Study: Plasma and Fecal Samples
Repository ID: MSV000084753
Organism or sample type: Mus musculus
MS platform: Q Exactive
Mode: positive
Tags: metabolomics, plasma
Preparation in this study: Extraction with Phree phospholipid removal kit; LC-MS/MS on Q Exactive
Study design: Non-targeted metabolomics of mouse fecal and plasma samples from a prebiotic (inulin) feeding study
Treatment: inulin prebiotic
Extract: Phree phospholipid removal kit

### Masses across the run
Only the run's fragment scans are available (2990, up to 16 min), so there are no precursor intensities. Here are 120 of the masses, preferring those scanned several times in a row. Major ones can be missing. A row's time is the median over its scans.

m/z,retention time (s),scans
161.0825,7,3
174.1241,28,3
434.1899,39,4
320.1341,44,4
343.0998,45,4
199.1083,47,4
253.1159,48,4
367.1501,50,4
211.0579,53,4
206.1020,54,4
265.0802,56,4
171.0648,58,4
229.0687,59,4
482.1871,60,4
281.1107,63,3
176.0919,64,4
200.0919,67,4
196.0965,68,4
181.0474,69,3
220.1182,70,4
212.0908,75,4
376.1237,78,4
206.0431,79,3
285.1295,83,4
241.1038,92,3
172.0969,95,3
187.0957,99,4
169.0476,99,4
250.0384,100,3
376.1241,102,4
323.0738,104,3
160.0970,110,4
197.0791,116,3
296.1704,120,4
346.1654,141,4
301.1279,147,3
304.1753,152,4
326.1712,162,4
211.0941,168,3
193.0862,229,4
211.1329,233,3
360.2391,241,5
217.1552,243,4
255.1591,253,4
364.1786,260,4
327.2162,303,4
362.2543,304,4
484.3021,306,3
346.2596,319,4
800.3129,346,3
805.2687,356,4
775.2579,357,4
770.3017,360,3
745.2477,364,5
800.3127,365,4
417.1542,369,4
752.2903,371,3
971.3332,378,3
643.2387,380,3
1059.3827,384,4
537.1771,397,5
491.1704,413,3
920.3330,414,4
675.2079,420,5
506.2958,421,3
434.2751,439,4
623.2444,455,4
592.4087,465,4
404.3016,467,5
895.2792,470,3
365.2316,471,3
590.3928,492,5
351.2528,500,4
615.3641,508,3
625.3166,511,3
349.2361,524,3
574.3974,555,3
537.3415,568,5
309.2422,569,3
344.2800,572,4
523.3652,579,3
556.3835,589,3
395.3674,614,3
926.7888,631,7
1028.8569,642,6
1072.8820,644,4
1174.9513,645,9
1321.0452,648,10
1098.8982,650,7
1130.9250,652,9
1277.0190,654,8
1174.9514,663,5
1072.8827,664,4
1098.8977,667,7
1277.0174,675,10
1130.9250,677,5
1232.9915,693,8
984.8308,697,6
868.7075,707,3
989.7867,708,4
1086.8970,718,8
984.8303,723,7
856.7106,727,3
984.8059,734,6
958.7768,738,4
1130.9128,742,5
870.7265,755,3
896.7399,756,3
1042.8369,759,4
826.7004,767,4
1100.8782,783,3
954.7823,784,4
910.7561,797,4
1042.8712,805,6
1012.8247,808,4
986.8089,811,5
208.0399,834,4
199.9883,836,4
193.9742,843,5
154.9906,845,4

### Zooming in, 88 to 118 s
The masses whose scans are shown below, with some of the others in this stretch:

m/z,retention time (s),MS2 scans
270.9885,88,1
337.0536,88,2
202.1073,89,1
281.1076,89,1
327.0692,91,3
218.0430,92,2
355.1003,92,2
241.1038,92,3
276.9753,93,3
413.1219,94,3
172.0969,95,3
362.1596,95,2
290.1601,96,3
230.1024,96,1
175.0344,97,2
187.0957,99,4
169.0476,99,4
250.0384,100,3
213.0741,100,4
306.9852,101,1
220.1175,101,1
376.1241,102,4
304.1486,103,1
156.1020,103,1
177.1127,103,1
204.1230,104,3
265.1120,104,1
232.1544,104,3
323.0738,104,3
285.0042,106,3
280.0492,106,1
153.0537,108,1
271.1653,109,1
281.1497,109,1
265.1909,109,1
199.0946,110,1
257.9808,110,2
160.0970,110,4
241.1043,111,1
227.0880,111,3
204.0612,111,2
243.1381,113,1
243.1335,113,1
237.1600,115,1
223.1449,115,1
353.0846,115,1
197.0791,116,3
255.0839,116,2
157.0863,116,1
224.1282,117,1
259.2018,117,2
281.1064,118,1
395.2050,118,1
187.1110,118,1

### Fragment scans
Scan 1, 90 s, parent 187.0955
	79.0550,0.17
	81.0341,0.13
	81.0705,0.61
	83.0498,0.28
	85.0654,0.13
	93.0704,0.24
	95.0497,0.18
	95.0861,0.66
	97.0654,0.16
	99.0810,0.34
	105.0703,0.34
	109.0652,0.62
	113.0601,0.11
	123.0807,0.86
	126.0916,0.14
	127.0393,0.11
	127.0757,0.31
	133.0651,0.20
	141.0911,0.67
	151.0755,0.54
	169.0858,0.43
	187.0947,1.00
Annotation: Mass differences fit H2O to 169.0858, 2 H2O to 151.0755, CH2O2 to 141.0911, CH2O2 + H2O to 123.0807. Small ions: 141.0911 C8H13O2+, 127.0757 C7H11O2+, 127.0393 C6H7O3+, 126.0916 C7H12NO+, 123.0807 C8H11O+, 113.0601 C6H9O2+, 109.0652 C7H9O+, 99.0810 C6H11O+, 97.0654 C6H9O+, 95.0861 C7H11+, 95.0497 C6H7O+, 93.0704 C7H9+, 85.0654 C5H9O+, 83.0498 C5H7O+, 81.0705 C6H9+, 81.0341 C5H5O+, 79.0550 C6H7+.

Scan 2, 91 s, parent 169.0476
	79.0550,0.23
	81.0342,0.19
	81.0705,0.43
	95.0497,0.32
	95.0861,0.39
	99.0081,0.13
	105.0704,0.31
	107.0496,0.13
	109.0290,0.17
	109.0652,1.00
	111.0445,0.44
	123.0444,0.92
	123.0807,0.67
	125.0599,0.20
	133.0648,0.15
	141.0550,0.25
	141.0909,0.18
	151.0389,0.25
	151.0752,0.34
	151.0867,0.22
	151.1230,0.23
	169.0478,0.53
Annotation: Best ion formula, uncertain: C6H10NaO4+. The call may need more than this one scan.

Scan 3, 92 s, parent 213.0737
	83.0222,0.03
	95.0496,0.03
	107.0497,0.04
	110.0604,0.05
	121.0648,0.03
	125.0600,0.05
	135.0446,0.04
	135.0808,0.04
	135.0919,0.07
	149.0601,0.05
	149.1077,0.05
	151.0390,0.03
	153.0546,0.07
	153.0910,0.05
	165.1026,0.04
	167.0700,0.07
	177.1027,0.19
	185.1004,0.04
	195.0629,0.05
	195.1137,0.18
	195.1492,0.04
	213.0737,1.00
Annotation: Mass differences fit H2O to 195.0629. Small ions: 110.0604 C6H8NO+.

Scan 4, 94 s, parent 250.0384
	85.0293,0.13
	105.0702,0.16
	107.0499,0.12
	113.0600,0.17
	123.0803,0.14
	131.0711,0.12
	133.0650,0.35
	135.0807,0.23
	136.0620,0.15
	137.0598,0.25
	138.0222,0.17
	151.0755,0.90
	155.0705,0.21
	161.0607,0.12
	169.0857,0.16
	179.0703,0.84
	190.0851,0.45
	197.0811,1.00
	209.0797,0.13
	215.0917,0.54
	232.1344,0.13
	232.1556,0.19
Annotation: Small ions: 155.0705 C8H11O3+, 136.0620 C5H6N5+, 131.0711 C6H11O3+, 113.0600 C6H9O2+, 107.0499 C7H7O+, 105.0702 C8H9+. Commonly read as 136.0620 (protonated adenine), though other structures fit.

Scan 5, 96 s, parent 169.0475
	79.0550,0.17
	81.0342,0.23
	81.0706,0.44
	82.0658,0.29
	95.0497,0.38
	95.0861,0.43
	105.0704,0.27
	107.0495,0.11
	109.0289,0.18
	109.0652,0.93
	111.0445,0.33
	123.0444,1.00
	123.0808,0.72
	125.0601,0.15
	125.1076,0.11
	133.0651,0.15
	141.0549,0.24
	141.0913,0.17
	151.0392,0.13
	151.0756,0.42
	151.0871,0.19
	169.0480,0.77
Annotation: Best ion formula, uncertain: C6H10NaO4+. The call may need more than this one scan.

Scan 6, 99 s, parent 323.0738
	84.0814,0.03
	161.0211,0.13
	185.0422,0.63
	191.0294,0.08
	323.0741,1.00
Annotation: C13H16NaO8+; most likely C13H16O8 as [M+Na]+. No structure assigned. This scan alone may not settle the call.
Annotated peaks: 323.0741 C13H16NaO8+ precursor; 185.0422 C6H10NaO5+; 161.0211 C7H6NaO3+

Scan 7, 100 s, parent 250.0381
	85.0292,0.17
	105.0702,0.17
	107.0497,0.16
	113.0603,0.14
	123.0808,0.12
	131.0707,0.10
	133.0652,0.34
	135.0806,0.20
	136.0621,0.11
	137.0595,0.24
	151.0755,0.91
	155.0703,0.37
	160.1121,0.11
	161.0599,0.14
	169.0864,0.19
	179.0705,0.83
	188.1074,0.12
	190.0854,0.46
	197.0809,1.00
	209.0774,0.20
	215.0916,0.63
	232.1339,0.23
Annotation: Small ions: 155.0703 C8H11O3+, 136.0621 C5H6N5+, 131.0707 C6H11O3+, 113.0603 C6H9O2+, 107.0497 C7H7O+, 105.0702 C8H9+, 85.0292 C4H5O2+.

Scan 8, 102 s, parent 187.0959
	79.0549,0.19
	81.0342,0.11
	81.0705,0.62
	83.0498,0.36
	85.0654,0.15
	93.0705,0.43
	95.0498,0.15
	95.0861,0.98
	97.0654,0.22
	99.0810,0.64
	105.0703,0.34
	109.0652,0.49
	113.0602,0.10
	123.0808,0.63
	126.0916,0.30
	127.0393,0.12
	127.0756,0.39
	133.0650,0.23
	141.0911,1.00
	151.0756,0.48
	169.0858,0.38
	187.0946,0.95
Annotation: Mass differences fit 2 H2O to 151.0756, CH2O2 to 141.0911, C2H4O2 to 127.0756, CH2O2 + H2O to 123.0808. Small ions: 141.0911 C8H13O2+, 127.0756 C7H11O2+, 127.0393 C6H7O3+, 126.0916 C7H12NO+, 123.0808 C8H11O+, 113.0602 C6H9O2+, 109.0652 C7H9O+, 99.0810 C6H11O+, 97.0654 C6H9O+, 95.0861 C7H11+, 95.0498 C6H7O+, 93.0705 C7H9+, 85.0654 C5H9O+, 83.0498 C5H7O+, 81.0705 C6H9+, 81.0342 C5H5O+, 79.0549 C6H7+.

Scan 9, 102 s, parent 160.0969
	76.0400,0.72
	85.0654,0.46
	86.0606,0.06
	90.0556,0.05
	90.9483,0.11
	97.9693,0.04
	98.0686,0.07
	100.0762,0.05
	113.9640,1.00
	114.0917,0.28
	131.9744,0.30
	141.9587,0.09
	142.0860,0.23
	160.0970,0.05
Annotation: C7H14NO3+; most likely C7H13NO3 as [M+H]+. No structure assigned. Class: Carboxylic acids and derivatives.
Structure candidates for C7H13NO3 [M+H]+, most likely first: Gly-C5:0, CCCCC(=O)NCC(=O)O: 7%; Isovalerylglycine, CC(C)CC(=O)NCC(=O)O: 7%; other: 86%
Annotated peaks: 160.0970 C7H14NO3+ precursor; 142.0860 C7H12NO2+ (H2O lost); 114.0917 C6H12NO+ (CH2O2 lost); 100.0762 C5H10NO+ (C2H4O2 lost); 90.0556 C3H8NO2+ (C4H6O lost); 86.0606 C4H8NO+ (C3H6O2 lost); 85.0654 C5H9O+ (C2H5NO2 lost); 76.0400 C2H6NO2+ (C5H8O lost)

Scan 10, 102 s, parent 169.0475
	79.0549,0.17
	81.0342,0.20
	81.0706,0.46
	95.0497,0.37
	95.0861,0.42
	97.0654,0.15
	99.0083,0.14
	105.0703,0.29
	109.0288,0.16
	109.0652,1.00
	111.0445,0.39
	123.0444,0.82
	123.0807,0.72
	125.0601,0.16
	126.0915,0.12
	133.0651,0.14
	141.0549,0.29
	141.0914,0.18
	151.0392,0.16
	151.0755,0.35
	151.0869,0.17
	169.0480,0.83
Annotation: Best ion formula, uncertain: C6H10NaO4+. The call may need more than this one scan.

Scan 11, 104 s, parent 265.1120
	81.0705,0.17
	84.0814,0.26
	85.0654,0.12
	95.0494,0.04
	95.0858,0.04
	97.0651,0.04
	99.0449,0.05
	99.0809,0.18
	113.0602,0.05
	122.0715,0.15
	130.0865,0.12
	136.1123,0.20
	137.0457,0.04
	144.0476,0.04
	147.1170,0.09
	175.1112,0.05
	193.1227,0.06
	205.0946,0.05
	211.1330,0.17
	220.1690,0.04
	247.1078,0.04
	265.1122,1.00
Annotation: Candidate ion formulas, none certain: C12H17N4OS+, score 0.72. Assuming C12H17N4OS+: fragment formulas: 144.0476 C6H10NOS+, 137.0457 C5H5N4O+, 136.1123 C9H14N+, 122.0715 C6H8N3+, 99.0809 C6H11O+, 97.0651 C6H9O+, 95.0858 C7H11+, 95.0494 C6H7O+, 85.0654 C5H9O+, 84.0814 C5H10N+, 81.0705 C6H9+.

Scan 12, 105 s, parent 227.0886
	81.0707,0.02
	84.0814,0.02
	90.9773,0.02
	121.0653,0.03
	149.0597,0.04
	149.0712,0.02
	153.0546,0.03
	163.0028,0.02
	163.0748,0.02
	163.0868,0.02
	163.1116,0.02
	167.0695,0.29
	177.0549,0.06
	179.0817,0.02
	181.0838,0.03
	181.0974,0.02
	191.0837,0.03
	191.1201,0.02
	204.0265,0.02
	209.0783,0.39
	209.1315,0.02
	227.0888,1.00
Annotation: Best ion formula, uncertain: C9H16NaO5+. The call may need more than this one scan.
Annotated peaks: 227.0888 C9H16NaO5+ precursor; 209.0783 C9H14NaO4+ (H2O lost); 181.0838 C8H14NaO3+ (CH2O2 lost); 153.0546 C8H9O3+; 149.0597 C9H9O2+; 121.0653 C8H9O+; 81.0707 C6H9+

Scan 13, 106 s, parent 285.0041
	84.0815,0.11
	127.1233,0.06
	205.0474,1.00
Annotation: Mass differences fit SO3 to 205.0474. Small ions: 84.0815 C5H10N+.

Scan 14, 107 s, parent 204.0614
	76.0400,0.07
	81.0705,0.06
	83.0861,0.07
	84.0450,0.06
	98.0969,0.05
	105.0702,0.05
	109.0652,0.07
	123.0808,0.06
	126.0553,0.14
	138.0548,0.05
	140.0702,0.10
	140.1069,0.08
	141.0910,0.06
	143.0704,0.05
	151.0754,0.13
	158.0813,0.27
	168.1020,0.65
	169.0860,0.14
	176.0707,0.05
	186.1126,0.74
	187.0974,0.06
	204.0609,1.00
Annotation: Appears at about the same time as scan 9, and together they fit one molecule, C7H13NO3, as [M+H]+ there and [M+2Na-H]+ here. Without that clue: Small ions: 143.0704 C7H11O3+, 126.0553 C6H8NO2+, 76.0400 C2H6NO2+.

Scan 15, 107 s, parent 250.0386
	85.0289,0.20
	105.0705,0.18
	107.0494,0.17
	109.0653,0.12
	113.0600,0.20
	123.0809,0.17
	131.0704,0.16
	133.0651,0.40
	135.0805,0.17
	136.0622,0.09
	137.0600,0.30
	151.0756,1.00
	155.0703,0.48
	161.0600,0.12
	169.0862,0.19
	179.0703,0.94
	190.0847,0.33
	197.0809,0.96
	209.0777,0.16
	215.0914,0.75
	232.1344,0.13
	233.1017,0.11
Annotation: Small ions: 155.0703 C8H11O3+, 136.0622 C5H6N5+, 131.0704 C6H11O3+, 113.0600 C6H9O2+, 109.0653 C7H9O+, 107.0494 C7H7O+, 105.0705 C8H9+, 85.0289 C4H5O2+.

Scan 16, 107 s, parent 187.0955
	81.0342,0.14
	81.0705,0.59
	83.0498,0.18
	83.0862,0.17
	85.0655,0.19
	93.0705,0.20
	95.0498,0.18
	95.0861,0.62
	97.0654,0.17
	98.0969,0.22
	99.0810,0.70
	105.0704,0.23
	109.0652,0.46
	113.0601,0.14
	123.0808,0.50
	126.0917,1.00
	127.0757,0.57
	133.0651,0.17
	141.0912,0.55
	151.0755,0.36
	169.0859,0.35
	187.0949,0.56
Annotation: Mass differences fit 2 H2O to 151.0755, CH2O2 to 141.0912, C2H4O2 to 127.0757, CH2O2 + H2O to 123.0808. Small ions: 141.0912 C8H13O2+, 127.0757 C7H11O2+, 126.0917 C7H12NO+, 123.0808 C8H11O+, 113.0601 C6H9O2+, 109.0652 C7H9O+, 99.0810 C6H11O+, 97.0654 C6H9O+, 95.0861 C7H11+, 95.0498 C6H7O+, 93.0705 C7H9+, 85.0655 C5H9O+, 83.0862 C6H11+, 83.0498 C5H7O+, 81.0705 C6H9+, 81.0342 C5H5O+.

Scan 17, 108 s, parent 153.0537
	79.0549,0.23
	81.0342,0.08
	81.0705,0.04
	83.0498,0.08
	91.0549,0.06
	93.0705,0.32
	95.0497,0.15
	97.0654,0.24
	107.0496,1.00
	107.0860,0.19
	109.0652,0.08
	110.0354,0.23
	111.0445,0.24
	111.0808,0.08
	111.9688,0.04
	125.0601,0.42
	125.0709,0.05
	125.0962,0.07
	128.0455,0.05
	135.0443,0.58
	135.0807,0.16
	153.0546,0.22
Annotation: Mass differences fit H2O to 135.0443, CO to 125.0601, C2H2O to 111.0445, CH2O2 to 107.0496. Small ions: 125.0601 C7H9O2+, 111.0445 C6H7O2+, 110.0354 C4H4N3O+, 109.0652 C7H9O+, 107.0496 C7H7O+, 97.0654 C6H9O+, 95.0497 C6H7O+, 93.0705 C7H9+, 91.0549 C7H7+, 83.0498 C5H7O+, 81.0342 C5H5O+, 79.0549 C6H7+.

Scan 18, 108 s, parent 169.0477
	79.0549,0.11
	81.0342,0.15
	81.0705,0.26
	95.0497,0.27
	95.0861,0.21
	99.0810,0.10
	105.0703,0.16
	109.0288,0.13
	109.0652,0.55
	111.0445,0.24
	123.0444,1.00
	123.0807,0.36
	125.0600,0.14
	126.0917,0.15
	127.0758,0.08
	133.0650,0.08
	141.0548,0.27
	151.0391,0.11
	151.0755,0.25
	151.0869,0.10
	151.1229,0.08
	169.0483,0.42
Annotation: Best ion formula, uncertain: C6H10NaO4+. The call may need more than this one scan.

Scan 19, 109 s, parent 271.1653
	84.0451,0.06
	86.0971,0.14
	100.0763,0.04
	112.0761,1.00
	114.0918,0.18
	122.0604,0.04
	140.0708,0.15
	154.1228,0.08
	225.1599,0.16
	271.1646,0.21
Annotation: Level 3: related to the [M+H]+ ion of Pro-ile, CCC(C)C(NC(=O)C1CCCN1)C(=O)O, with +C2H2O (+42.0106 Da). Ion C13H23N2O4+, neutral C13H22N2O4. The formula is firmer than the structure.
Annotated peaks: 271.1646 C13H23N2O4+ precursor; 225.1599 C12H21N2O2+ (CH2O2 lost); 114.0918 C6H12NO+; 112.0761 C6H10NO+; 86.0971 C5H12N+; 84.0451 C4H6NO+

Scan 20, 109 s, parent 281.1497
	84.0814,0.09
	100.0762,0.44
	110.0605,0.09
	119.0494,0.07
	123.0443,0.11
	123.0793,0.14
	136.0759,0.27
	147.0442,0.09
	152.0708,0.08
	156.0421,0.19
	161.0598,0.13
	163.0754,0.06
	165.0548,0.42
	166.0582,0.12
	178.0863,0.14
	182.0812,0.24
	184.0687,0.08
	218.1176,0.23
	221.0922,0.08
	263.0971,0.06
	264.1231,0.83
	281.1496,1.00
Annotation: [M+H]+ of C14H20N2O4; best candidate, uncertain: 2-(5-aminopentanoylamino)-3-(4-hydroxyphenyl)propanoic acid, NCCCCC(=O)NC(Cc1ccc(O)cc1)C(=O)O. Class: Carboxylic acids and derivatives.
Structure candidates for C14H20N2O4 [M+H]+, most likely first: 2-(5-aminopentanoylamino)-3-(4-hydroxyphenyl)propanoic acid, NCCCCC(=O)NC(Cc1ccc(O)cc1)C(=O)O: 60%; other: 40%
Annotated peaks: 281.1496 C14H21N2O4+ precursor; 264.1231 C14H18NO4+ (NH3 lost); 221.0922 C11H13N2O3+ (C3H8O lost); 218.1176 C13H16NO2+ (CH5NO2 lost); 182.0812 C9H12NO3+ (C5H9NO lost); 178.0863 C10H12NO2+; 165.0548 C9H9O3+; 163.0754 C10H11O2+; 161.0598 C10H9O2+; 156.0421 C7H8O4+•; 152.0708 C8H10NO2+; 147.0442 C9H7O2+; 136.0759 C8H10NO+; 123.0443 C7H7O2+; 119.0494 C8H7O+; 110.0605 C6H8NO+; 100.0762 C5H10NO+; 84.0814 C5H10N+

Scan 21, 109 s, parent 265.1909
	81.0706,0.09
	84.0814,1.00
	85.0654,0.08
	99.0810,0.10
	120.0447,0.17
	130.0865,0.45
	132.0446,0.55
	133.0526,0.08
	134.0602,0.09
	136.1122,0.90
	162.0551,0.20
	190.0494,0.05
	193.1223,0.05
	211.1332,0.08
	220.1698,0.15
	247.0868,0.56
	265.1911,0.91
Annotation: The ion is C15H25N2O2+.
Annotated peaks: 265.1911 C15H25N2O2+ precursor; 220.1698 C14H22NO+ (CH3NO lost); 193.1223 C12H17O2+ (C3H8N2 lost); 136.1122 C9H14N+; 134.0602 C8H8NO+; 132.0446 C8H6NO+; 130.0865 C6H12NO2+; 120.0447 C7H6NO+; 99.0810 C6H11O+; 85.0654 C5H9O+; 84.0814 C5H10N+; 81.0706 C6H9+

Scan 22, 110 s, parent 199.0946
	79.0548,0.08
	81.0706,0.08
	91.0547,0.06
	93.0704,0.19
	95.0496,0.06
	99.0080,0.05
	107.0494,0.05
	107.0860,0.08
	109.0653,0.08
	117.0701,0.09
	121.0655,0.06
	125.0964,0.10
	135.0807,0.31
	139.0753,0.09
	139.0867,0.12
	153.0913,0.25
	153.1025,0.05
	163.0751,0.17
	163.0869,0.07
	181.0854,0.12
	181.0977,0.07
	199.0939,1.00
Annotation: Mass differences fit H2O to 181.0854. Small ions: 153.1025 C8H13N2O+, 139.0867 C7H11N2O+.

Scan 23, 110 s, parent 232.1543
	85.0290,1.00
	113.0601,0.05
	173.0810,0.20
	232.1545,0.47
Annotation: Lipid: CAR 4:0 (C11H21NO4, [M+H]+).
Annotated peaks: 232.1545 C11H22NO4+ precursor; 173.0810 C8H13O4+ (C3H9N lost); 113.0601 C6H9O2+; 85.0290 C4H5O2+

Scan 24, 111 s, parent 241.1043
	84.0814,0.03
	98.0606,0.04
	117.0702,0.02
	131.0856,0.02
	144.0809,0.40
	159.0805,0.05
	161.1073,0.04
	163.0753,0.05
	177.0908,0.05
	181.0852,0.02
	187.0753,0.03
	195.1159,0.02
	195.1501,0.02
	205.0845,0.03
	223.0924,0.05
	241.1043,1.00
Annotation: Small ions: 161.1073 C10H13N2+, 144.0809 C10H10N+, 131.0856 C10H11+, 117.0702 C9H9+.

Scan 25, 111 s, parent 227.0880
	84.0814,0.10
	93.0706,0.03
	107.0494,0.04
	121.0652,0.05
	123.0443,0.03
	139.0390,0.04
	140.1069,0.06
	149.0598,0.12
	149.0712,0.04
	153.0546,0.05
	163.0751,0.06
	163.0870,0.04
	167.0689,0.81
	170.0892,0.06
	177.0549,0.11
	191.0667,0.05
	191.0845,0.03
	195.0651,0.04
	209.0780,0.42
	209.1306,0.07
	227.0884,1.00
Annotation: Mass differences fit H2O to 209.0780.

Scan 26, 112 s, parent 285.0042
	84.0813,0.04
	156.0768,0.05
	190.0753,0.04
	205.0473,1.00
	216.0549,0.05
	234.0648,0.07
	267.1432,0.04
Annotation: Mass differences fit SO3 to 205.0473.

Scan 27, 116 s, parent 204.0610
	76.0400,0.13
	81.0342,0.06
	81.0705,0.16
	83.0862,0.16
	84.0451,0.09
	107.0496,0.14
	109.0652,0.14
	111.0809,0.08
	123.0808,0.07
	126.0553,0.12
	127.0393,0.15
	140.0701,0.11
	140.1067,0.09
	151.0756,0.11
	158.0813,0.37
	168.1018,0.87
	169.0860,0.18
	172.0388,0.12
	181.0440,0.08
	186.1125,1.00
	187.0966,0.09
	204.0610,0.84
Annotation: This mass peaks at the same time as that of scan 9, and the two masses fit one molecule, C7H13NO3, as [M+H]+ there and [M+2Na-H]+ here. From this scan alone: Small ions: 126.0553 C6H8NO2+, 76.0400 C2H6NO2+.

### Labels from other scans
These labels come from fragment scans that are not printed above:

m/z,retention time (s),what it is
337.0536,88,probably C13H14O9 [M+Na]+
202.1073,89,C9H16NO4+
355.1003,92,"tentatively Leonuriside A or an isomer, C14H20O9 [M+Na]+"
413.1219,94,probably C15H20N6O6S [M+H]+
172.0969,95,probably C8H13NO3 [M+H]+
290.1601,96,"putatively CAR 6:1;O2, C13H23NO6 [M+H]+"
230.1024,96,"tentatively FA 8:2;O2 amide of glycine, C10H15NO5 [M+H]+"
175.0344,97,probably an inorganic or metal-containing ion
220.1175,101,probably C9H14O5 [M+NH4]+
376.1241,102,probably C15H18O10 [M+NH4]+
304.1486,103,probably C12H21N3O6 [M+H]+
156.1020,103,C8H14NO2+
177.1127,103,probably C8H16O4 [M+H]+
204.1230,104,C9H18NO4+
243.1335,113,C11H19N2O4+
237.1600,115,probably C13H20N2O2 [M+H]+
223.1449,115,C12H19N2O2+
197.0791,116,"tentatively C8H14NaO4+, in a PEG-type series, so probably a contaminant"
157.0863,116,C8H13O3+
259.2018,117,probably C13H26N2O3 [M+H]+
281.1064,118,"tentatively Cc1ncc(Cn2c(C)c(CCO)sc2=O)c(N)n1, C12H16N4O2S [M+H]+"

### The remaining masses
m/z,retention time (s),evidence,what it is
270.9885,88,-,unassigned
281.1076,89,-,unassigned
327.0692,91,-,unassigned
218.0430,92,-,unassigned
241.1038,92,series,"likely a PEG-type polymer or detergent, in a series 44.026 Da apart in neutral mass"
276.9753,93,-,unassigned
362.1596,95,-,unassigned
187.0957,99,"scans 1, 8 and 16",unassigned
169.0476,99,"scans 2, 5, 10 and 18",tentatively C6H10NaO4+
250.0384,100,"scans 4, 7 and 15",unassigned
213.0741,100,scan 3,unassigned
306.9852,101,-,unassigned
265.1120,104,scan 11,unassigned
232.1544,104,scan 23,"CAR 4:0, C11H21NO4 [M+H]+"
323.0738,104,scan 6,probably C13H16O8 [M+Na]+
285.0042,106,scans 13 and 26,unassigned
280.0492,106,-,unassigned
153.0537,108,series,"likely a PEG-type polymer or detergent, in a series 44.026 Da apart in neutral mass"
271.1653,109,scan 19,probably C13H22N2O4 [M+H]+
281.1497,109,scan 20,"tentatively 2-(5-aminopentanoylamino)-3-(4-hydroxyphenyl)propanoic acid, C14H20N2O4 [M+H]+"
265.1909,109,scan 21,C15H25N2O2+
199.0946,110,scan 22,unassigned
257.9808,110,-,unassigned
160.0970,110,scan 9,probably C7H13NO3 [M+H]+
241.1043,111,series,"likely a PEG-type polymer or detergent, in a series 44.026 Da apart in neutral mass"
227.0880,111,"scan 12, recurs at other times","tentatively C9H16NaO5+ (perhaps background, or a peak's tail)"
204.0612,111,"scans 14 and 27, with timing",probably [M+2Na-H]+ of the molecule that gives 160.0970 (C7H13NO3)
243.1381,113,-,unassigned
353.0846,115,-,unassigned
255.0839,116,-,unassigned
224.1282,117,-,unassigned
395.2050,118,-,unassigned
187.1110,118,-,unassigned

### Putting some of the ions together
- At 110 s, 2 masses probably come from one molecule, C7H13NO3: 160.0970 [M+H]+ and 204.0612 [M+2Na-H]+.